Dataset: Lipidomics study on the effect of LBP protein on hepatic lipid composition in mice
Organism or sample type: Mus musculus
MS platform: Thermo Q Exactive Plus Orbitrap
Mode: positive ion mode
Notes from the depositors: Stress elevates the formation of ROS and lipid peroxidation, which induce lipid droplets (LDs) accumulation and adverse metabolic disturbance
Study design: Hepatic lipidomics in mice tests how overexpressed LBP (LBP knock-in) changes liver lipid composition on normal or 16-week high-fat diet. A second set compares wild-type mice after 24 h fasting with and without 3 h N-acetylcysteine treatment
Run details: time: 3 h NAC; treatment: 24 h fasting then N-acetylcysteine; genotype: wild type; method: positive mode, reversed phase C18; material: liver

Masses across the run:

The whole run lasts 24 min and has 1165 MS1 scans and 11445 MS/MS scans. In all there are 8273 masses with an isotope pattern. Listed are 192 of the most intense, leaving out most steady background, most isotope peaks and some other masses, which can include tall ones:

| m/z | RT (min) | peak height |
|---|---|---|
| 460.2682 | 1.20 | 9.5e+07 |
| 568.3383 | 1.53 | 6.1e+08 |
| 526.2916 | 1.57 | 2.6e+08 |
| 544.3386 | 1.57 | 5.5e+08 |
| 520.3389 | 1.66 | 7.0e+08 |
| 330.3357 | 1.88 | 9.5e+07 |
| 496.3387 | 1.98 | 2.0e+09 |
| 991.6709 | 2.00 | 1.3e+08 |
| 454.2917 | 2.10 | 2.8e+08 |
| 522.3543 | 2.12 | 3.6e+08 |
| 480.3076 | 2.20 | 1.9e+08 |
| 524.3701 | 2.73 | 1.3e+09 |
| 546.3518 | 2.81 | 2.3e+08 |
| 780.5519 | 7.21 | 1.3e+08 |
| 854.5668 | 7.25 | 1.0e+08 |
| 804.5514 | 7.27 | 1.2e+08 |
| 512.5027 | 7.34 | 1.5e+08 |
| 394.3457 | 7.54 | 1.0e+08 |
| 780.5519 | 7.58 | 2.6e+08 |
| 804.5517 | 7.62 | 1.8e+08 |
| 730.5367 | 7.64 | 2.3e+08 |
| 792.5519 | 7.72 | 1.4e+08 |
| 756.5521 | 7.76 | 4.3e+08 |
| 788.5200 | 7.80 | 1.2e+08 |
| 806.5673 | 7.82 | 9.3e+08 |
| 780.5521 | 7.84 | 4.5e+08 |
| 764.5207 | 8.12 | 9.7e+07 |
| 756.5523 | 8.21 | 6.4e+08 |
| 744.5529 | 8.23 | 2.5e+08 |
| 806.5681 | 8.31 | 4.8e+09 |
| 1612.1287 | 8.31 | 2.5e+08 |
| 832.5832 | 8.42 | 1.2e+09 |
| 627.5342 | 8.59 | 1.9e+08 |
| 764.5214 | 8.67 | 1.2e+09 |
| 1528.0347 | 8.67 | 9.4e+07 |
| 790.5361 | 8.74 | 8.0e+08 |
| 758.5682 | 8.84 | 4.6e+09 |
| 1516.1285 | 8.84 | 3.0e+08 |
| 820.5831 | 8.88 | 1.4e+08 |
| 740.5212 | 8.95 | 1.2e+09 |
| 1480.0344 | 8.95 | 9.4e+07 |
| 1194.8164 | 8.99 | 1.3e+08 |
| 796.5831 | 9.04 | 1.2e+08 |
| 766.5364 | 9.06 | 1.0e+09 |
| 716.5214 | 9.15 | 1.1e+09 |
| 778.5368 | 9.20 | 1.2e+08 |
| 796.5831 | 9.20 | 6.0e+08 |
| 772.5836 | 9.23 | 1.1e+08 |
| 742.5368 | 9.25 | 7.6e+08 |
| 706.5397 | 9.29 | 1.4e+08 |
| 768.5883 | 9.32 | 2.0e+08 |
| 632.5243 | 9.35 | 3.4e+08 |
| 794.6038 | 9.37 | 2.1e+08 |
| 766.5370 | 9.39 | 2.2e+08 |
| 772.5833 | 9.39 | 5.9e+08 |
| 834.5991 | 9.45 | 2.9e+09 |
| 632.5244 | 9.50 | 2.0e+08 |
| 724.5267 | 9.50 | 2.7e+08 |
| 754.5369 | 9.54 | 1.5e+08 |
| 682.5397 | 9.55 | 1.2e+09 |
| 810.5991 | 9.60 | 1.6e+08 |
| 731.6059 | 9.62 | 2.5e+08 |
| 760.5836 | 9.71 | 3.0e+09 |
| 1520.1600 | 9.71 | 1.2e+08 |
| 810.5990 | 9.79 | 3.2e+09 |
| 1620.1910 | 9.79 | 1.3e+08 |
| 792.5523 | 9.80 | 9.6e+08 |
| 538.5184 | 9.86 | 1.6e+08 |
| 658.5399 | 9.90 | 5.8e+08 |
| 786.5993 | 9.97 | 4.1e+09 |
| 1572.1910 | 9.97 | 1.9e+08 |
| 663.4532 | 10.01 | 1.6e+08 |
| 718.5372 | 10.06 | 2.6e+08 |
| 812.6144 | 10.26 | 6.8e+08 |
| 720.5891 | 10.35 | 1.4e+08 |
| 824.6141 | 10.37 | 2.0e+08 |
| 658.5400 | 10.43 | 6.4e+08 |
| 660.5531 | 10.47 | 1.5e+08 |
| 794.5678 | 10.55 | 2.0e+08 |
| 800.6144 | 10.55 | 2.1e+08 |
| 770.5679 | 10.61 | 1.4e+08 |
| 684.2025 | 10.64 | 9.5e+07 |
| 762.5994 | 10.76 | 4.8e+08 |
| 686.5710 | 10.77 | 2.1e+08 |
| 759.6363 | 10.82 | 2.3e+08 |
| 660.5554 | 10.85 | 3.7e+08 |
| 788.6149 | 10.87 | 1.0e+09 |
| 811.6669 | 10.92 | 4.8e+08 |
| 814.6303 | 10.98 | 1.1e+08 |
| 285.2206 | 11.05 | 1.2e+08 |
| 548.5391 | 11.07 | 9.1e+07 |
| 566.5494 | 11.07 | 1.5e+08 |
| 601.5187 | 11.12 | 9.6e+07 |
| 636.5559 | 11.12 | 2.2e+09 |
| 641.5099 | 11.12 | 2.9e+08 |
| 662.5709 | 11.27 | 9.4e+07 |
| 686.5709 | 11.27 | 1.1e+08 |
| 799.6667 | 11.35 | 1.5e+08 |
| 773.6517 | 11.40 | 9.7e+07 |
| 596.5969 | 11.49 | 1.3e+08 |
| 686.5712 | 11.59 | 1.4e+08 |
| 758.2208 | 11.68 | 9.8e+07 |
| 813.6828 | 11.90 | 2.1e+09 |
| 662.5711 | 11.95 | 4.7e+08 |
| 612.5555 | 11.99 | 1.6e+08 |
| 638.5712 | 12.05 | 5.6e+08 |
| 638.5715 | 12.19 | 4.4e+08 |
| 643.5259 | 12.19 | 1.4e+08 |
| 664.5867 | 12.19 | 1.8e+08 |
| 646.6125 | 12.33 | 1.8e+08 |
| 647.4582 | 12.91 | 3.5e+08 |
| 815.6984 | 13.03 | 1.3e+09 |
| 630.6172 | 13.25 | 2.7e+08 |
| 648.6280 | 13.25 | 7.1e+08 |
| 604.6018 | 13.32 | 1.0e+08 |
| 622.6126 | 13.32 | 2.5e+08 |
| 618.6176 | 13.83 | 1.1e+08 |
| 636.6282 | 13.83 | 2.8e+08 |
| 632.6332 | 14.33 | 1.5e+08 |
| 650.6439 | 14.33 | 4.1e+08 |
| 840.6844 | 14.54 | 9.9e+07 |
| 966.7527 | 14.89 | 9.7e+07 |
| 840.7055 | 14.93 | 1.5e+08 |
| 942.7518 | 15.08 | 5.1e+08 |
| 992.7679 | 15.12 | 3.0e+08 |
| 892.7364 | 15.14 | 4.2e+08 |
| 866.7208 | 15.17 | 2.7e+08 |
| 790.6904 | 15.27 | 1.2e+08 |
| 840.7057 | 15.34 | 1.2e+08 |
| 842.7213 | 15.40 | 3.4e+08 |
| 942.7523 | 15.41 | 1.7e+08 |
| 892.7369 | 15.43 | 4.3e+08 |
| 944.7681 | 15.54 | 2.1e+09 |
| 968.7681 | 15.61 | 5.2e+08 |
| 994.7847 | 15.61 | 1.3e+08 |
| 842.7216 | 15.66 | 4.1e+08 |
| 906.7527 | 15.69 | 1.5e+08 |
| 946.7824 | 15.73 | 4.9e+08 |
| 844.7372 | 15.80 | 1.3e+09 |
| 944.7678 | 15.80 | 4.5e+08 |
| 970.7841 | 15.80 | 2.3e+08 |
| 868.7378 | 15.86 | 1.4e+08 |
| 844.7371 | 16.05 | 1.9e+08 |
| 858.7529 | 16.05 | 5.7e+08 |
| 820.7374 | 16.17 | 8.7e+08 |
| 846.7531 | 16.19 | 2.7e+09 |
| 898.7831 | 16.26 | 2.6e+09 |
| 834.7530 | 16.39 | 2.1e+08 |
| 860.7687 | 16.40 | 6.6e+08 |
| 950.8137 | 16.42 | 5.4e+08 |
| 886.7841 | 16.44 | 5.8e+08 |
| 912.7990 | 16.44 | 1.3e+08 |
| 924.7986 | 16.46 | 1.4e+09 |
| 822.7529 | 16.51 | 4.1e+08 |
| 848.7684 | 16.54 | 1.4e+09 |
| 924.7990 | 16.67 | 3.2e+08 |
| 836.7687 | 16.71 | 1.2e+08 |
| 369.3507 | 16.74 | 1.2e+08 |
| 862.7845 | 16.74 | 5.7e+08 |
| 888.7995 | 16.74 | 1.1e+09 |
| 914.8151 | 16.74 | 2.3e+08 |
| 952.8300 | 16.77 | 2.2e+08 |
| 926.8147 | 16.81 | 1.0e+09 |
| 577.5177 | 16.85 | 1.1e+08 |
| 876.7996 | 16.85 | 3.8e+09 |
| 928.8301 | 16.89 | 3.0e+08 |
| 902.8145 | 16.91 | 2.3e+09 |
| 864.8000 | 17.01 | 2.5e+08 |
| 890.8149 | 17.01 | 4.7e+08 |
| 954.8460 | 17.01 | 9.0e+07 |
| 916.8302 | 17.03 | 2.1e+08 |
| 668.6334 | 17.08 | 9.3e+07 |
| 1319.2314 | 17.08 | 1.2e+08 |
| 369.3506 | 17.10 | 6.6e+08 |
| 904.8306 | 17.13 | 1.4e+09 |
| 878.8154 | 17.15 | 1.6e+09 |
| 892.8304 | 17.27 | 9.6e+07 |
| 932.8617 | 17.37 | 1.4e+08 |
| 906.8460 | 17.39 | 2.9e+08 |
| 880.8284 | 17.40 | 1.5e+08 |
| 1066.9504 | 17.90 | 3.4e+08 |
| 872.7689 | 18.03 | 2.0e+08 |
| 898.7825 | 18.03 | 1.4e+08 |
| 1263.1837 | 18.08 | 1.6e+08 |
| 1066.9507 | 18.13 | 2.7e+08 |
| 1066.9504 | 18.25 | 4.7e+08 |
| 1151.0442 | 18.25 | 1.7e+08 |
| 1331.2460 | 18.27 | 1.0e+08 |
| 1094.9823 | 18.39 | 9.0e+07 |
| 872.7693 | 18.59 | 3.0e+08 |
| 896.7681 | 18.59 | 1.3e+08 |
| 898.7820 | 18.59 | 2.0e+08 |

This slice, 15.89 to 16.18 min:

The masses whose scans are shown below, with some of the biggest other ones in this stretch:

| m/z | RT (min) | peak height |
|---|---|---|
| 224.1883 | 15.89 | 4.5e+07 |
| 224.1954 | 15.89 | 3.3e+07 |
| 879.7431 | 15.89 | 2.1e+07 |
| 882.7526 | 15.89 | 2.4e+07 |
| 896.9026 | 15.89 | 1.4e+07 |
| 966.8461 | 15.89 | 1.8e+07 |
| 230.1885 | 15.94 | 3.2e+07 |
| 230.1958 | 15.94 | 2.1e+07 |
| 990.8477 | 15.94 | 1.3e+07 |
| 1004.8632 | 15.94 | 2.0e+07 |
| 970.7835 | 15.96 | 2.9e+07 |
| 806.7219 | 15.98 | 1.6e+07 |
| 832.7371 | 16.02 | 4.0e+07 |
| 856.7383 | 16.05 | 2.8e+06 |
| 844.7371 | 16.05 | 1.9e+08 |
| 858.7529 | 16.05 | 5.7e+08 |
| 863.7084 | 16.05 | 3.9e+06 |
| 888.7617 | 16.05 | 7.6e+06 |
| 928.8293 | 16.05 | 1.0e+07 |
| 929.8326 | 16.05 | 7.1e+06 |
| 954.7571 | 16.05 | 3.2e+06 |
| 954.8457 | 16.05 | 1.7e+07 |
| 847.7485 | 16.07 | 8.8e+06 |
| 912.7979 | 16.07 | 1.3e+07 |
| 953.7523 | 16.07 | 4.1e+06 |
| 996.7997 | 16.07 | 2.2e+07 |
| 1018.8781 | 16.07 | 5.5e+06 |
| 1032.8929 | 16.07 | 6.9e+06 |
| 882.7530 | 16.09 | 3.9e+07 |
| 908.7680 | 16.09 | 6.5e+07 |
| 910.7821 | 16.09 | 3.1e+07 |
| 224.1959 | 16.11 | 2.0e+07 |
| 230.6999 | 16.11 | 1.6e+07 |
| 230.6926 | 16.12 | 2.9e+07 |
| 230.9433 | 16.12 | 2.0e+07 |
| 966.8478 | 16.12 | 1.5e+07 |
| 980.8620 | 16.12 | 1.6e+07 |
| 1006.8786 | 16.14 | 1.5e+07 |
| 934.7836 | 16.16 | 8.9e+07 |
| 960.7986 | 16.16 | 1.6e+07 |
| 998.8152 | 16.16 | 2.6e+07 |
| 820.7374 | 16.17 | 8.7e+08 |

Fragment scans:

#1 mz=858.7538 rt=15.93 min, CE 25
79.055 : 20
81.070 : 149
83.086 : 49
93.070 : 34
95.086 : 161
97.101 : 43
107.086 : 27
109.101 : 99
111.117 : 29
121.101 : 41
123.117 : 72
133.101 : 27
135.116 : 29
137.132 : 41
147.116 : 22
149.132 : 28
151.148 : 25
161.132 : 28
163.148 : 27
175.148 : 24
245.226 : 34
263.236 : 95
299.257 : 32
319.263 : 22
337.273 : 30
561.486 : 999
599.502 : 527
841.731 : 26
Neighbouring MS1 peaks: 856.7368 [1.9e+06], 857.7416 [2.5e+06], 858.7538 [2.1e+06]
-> Peaks explained: 599.502 C39H67O4+, 109.101 C8H13+, 95.086 C7H11+, 81.070 C6H9+. Lipid: TG 51:4 (C54H96O6, [M+NH4]+).

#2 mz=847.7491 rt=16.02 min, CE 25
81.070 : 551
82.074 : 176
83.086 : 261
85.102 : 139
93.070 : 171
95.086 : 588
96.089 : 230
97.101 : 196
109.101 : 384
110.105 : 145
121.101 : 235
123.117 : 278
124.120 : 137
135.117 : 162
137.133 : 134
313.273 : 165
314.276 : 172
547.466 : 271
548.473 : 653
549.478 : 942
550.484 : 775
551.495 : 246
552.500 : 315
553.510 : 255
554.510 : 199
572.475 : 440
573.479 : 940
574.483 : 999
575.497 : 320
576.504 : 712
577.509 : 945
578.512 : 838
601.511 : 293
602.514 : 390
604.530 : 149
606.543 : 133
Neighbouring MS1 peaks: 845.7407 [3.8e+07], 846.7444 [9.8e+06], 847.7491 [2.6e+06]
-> Tentative composition C52H99N2O6+. Another ion of the same compound would help confirm this. Estimated probability 0.83.

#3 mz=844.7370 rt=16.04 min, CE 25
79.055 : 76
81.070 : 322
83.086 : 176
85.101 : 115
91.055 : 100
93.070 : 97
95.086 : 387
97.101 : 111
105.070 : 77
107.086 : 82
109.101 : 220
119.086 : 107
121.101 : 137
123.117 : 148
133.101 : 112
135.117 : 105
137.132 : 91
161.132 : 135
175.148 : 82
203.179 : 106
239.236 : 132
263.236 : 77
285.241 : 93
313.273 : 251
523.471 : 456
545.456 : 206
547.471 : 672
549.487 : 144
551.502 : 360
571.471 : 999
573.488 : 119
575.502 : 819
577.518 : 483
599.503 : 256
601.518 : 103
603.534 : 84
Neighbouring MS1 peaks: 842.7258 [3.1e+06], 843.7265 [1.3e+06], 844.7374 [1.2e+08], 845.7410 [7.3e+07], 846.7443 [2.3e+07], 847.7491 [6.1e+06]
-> Fragment formulas: 577.518 C37H69O4+, 575.502 C37H67O4+, 547.471 C35H63O4+, 523.471 C33H63O4+. [M+NH4]+ of TG 50:4, C53H94O6 (rule-based lipid annotation). Sum composition; the individual chains are not resolved.

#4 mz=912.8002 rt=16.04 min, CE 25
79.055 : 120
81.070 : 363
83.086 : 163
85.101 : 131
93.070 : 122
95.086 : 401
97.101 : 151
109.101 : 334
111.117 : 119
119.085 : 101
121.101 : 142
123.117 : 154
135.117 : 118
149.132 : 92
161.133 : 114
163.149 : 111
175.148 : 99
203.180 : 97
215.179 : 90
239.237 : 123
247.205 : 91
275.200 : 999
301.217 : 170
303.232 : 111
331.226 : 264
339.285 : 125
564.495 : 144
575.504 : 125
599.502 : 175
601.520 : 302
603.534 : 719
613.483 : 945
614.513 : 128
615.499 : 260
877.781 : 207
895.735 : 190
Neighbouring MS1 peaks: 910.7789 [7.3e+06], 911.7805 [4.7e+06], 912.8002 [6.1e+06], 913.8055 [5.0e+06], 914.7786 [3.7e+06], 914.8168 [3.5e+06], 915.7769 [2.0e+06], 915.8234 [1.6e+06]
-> Assigned ions: 613.483 C39H65O5+, 603.534 C39H71O4+, 275.200 C18H27O2+. Likely formula C58H102O6 ([M+NH4]+, ion C58H106NO6+). Estimated probability 0.81.

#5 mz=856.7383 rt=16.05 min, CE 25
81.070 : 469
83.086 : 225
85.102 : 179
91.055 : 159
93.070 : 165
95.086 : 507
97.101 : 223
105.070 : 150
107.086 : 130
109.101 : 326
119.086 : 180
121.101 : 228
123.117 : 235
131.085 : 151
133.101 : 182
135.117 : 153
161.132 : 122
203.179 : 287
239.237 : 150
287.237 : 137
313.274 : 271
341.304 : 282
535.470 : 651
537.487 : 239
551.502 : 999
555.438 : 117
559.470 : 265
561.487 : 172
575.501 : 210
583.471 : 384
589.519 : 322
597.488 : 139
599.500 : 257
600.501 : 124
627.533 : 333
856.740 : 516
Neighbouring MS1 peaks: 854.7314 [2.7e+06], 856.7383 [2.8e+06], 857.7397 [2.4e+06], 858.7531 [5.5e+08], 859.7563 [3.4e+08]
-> Fragment formulas: 627.533 C41H71O4+, 583.471 C38H63O4+, 95.086 C7H11+, 81.070 C6H9+. Lipid: TG 51:5 (C54H94O6, [M+NH4]+). Sum composition; the individual chains are not resolved.

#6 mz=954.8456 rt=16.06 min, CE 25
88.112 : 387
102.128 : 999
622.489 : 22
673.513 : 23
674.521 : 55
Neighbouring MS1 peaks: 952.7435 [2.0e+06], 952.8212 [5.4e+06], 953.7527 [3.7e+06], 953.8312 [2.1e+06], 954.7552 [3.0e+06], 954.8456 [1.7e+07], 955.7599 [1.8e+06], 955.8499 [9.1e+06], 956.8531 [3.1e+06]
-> Tentative composition C61H112NO6+. Estimated probability 0.77.

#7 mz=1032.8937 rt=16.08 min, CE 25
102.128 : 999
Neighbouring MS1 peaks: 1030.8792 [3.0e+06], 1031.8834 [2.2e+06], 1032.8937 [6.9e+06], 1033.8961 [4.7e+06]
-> Tentative composition C67H118NO6+. A better scan would help confirm this. Estimated probability 0.90.

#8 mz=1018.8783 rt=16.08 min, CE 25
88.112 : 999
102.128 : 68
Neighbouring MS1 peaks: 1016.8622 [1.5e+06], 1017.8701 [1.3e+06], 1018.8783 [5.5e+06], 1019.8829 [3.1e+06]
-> Tentative composition C66H116NO6+. Estimated probability 0.83. Likely class: Glycerolipids.

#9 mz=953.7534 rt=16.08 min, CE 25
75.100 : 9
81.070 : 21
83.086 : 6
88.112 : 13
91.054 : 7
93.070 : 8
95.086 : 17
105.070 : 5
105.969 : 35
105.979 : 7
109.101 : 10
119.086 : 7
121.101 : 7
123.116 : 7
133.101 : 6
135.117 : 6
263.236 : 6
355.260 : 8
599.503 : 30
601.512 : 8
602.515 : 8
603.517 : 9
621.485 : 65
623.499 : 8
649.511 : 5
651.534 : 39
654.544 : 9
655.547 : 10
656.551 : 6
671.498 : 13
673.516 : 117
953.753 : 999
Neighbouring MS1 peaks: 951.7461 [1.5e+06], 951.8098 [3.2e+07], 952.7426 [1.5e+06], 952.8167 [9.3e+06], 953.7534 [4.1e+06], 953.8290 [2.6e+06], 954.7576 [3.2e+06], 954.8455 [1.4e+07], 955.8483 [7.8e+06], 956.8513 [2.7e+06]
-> Fragments with one fitting formula: 109.101 C8H13+, 95.086 C7H11+, 93.070 C7H9+, 88.112 C5H14N+, 81.070 C6H9+.

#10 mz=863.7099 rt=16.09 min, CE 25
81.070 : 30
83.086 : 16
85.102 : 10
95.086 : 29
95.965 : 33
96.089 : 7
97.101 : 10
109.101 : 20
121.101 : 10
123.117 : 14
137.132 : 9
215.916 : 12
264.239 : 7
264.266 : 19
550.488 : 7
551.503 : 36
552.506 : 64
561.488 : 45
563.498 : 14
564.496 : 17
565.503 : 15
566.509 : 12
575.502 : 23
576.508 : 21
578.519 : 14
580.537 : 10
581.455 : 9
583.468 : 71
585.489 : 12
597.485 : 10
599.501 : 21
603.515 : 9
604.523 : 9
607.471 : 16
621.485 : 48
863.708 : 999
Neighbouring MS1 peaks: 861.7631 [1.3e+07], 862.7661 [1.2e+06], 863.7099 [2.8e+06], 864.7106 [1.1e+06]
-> Comes out with scan 1, and together they fit one molecule, C54H96O6, as [M+NH4]+ there and [M+Na]+ here. So this ion is probably C54H96NaO6+.

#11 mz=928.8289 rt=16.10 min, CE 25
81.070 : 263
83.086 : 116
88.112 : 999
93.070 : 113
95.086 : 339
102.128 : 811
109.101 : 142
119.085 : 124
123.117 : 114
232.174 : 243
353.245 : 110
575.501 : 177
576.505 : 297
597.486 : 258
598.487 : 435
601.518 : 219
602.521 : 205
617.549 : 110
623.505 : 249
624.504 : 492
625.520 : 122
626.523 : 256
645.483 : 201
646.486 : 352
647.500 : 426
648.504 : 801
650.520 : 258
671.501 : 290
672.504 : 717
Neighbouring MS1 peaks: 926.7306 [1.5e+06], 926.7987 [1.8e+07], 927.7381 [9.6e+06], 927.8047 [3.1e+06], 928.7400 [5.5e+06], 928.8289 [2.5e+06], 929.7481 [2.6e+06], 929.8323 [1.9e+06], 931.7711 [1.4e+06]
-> Tentative composition C59H110NO6+. A better scan would help confirm this. The spectrum may be mixed.

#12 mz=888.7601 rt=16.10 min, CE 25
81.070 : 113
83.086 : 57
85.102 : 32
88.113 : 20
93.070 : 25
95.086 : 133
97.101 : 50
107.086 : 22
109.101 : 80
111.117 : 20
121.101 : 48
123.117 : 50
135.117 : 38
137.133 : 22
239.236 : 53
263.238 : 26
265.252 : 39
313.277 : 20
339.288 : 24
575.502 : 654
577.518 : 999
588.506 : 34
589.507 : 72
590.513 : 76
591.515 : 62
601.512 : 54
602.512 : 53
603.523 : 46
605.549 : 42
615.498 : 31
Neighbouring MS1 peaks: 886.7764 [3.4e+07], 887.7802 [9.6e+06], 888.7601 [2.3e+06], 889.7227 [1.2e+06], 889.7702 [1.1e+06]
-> Assigned product ions: 577.518 C37H69O4+, 575.502 C37H67O4+, 95.086 C7H11+. Tentative composition C55H102NO7+.

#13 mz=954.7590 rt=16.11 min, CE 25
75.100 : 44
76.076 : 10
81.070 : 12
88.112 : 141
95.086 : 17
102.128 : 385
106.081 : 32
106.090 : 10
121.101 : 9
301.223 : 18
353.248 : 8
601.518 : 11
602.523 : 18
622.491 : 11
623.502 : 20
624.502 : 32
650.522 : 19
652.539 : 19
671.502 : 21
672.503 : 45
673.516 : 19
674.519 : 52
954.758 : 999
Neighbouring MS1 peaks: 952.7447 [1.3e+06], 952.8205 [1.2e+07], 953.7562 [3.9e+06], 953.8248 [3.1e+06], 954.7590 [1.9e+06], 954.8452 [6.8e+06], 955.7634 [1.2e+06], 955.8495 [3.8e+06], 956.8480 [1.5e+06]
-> The ion is C61H102NaO6+. The selected precursor is its M+1 isotope peak. The spectrum may be mixed.

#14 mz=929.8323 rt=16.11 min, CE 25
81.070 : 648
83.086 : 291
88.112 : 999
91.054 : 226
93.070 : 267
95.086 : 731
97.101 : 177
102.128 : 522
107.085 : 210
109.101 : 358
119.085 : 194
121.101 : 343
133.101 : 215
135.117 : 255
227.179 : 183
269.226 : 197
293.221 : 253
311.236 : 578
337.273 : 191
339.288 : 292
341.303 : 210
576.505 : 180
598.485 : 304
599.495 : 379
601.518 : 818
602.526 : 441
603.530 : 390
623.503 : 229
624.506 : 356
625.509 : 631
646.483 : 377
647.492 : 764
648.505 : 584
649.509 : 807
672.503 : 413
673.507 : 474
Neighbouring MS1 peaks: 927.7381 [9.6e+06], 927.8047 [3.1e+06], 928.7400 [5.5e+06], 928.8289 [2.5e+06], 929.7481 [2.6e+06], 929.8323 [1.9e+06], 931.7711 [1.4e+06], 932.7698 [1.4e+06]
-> The ion is C59H110NO6+. Estimated probability 0.98. Likely class: Glycerolipids. The selected precursor is its M+1 isotope peak. The spectrum may be mixed.

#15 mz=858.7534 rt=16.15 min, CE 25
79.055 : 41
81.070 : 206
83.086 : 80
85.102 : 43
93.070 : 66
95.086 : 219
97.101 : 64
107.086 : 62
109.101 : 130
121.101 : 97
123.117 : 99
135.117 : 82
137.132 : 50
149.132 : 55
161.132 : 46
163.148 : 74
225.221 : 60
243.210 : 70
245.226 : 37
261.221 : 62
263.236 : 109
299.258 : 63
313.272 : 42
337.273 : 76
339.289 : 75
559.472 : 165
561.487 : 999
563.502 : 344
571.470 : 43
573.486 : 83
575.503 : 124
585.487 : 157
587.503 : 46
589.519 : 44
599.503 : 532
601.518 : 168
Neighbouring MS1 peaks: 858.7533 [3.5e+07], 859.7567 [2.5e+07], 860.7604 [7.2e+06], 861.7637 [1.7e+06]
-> Fragment formulas: 601.518 C39H69O4+, 599.503 C39H67O4+, 563.502 C36H67O4+, 561.487 C36H65O4+, 95.086 C7H11+, 81.070 C6H9+. [M+NH4]+ of TG 51:4, C54H96O6 (rule-based lipid annotation). Only the total of carbons and double bonds is known.

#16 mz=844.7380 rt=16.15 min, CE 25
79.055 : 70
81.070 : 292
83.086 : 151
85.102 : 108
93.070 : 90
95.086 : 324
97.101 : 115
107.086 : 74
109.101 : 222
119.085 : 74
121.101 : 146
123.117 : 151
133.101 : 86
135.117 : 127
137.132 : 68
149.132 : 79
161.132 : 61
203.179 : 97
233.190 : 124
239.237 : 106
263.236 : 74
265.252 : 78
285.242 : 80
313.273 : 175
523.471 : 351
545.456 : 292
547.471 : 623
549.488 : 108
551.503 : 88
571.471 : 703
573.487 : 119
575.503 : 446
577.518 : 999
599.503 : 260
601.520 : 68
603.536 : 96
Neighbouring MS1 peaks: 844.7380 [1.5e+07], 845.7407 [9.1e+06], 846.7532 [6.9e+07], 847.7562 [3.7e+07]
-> Fragments: 577.518 C37H69O4+, 571.471 C37H63O4+. [M+NH4]+ of TG 50:4, C53H94O6 (rule-based lipid annotation).

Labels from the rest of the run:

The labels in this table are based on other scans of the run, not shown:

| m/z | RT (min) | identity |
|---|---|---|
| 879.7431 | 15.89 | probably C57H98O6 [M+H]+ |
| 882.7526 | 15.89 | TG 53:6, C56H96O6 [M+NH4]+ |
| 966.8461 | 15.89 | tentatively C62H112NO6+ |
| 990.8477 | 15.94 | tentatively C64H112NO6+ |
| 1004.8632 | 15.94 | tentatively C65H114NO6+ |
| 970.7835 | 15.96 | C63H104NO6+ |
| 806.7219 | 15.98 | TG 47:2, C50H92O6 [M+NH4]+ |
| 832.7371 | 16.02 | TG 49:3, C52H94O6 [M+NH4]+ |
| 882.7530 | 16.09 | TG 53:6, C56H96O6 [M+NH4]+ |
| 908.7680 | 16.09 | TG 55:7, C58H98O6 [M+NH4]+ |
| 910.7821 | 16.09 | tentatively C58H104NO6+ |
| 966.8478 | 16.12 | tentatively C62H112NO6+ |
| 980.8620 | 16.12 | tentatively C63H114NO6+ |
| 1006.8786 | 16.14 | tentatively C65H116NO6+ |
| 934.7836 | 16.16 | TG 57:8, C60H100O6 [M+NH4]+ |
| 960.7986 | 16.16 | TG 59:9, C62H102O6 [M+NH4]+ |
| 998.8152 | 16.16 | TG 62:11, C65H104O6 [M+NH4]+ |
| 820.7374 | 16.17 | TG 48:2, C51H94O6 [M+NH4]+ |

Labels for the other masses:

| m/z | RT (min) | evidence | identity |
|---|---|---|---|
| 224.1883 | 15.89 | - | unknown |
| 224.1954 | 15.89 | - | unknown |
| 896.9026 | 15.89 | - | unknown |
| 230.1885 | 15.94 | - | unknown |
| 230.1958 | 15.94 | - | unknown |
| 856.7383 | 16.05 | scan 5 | TG 51:5, C54H94O6 [M+NH4]+ |
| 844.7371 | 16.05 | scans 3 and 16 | TG 50:4, C53H94O6 [M+NH4]+ |
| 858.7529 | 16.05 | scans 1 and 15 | TG 51:4, C54H96O6 [M+NH4]+ |
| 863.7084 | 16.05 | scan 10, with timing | probably [M+Na]+ of the molecule that gives 858.7529 (TG 51:4) |
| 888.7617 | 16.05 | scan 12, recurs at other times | tentatively C55H102NO7+ (perhaps background, or a peak's tail) |
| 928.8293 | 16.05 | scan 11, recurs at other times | tentatively C59H110NO6+ (the spectrum may be mixed) (perhaps background, or a peak's tail) |
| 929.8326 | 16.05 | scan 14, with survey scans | probably an isotope peak of 928.8293 |
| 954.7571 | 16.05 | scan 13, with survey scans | probably an isotope peak of 953.7523 |
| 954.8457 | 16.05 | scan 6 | tentatively C61H112NO6+ |
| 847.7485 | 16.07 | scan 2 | tentatively C52H99N2O6+ |
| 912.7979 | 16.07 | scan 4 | probably C58H102O6 [M+NH4]+ |
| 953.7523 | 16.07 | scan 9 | unknown |
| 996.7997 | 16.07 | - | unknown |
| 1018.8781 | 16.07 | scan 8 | tentatively C66H116NO6+ |
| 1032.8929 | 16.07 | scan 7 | tentatively C67H118NO6+ |
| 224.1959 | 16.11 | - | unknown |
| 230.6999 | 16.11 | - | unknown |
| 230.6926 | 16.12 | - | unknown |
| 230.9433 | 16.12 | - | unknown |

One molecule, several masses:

- At 16.05 min, 2 masses probably come from one molecule, TG 51:4 (C54H96O6): 858.7529 [M+NH4]+ and 863.7084 [M+Na]+.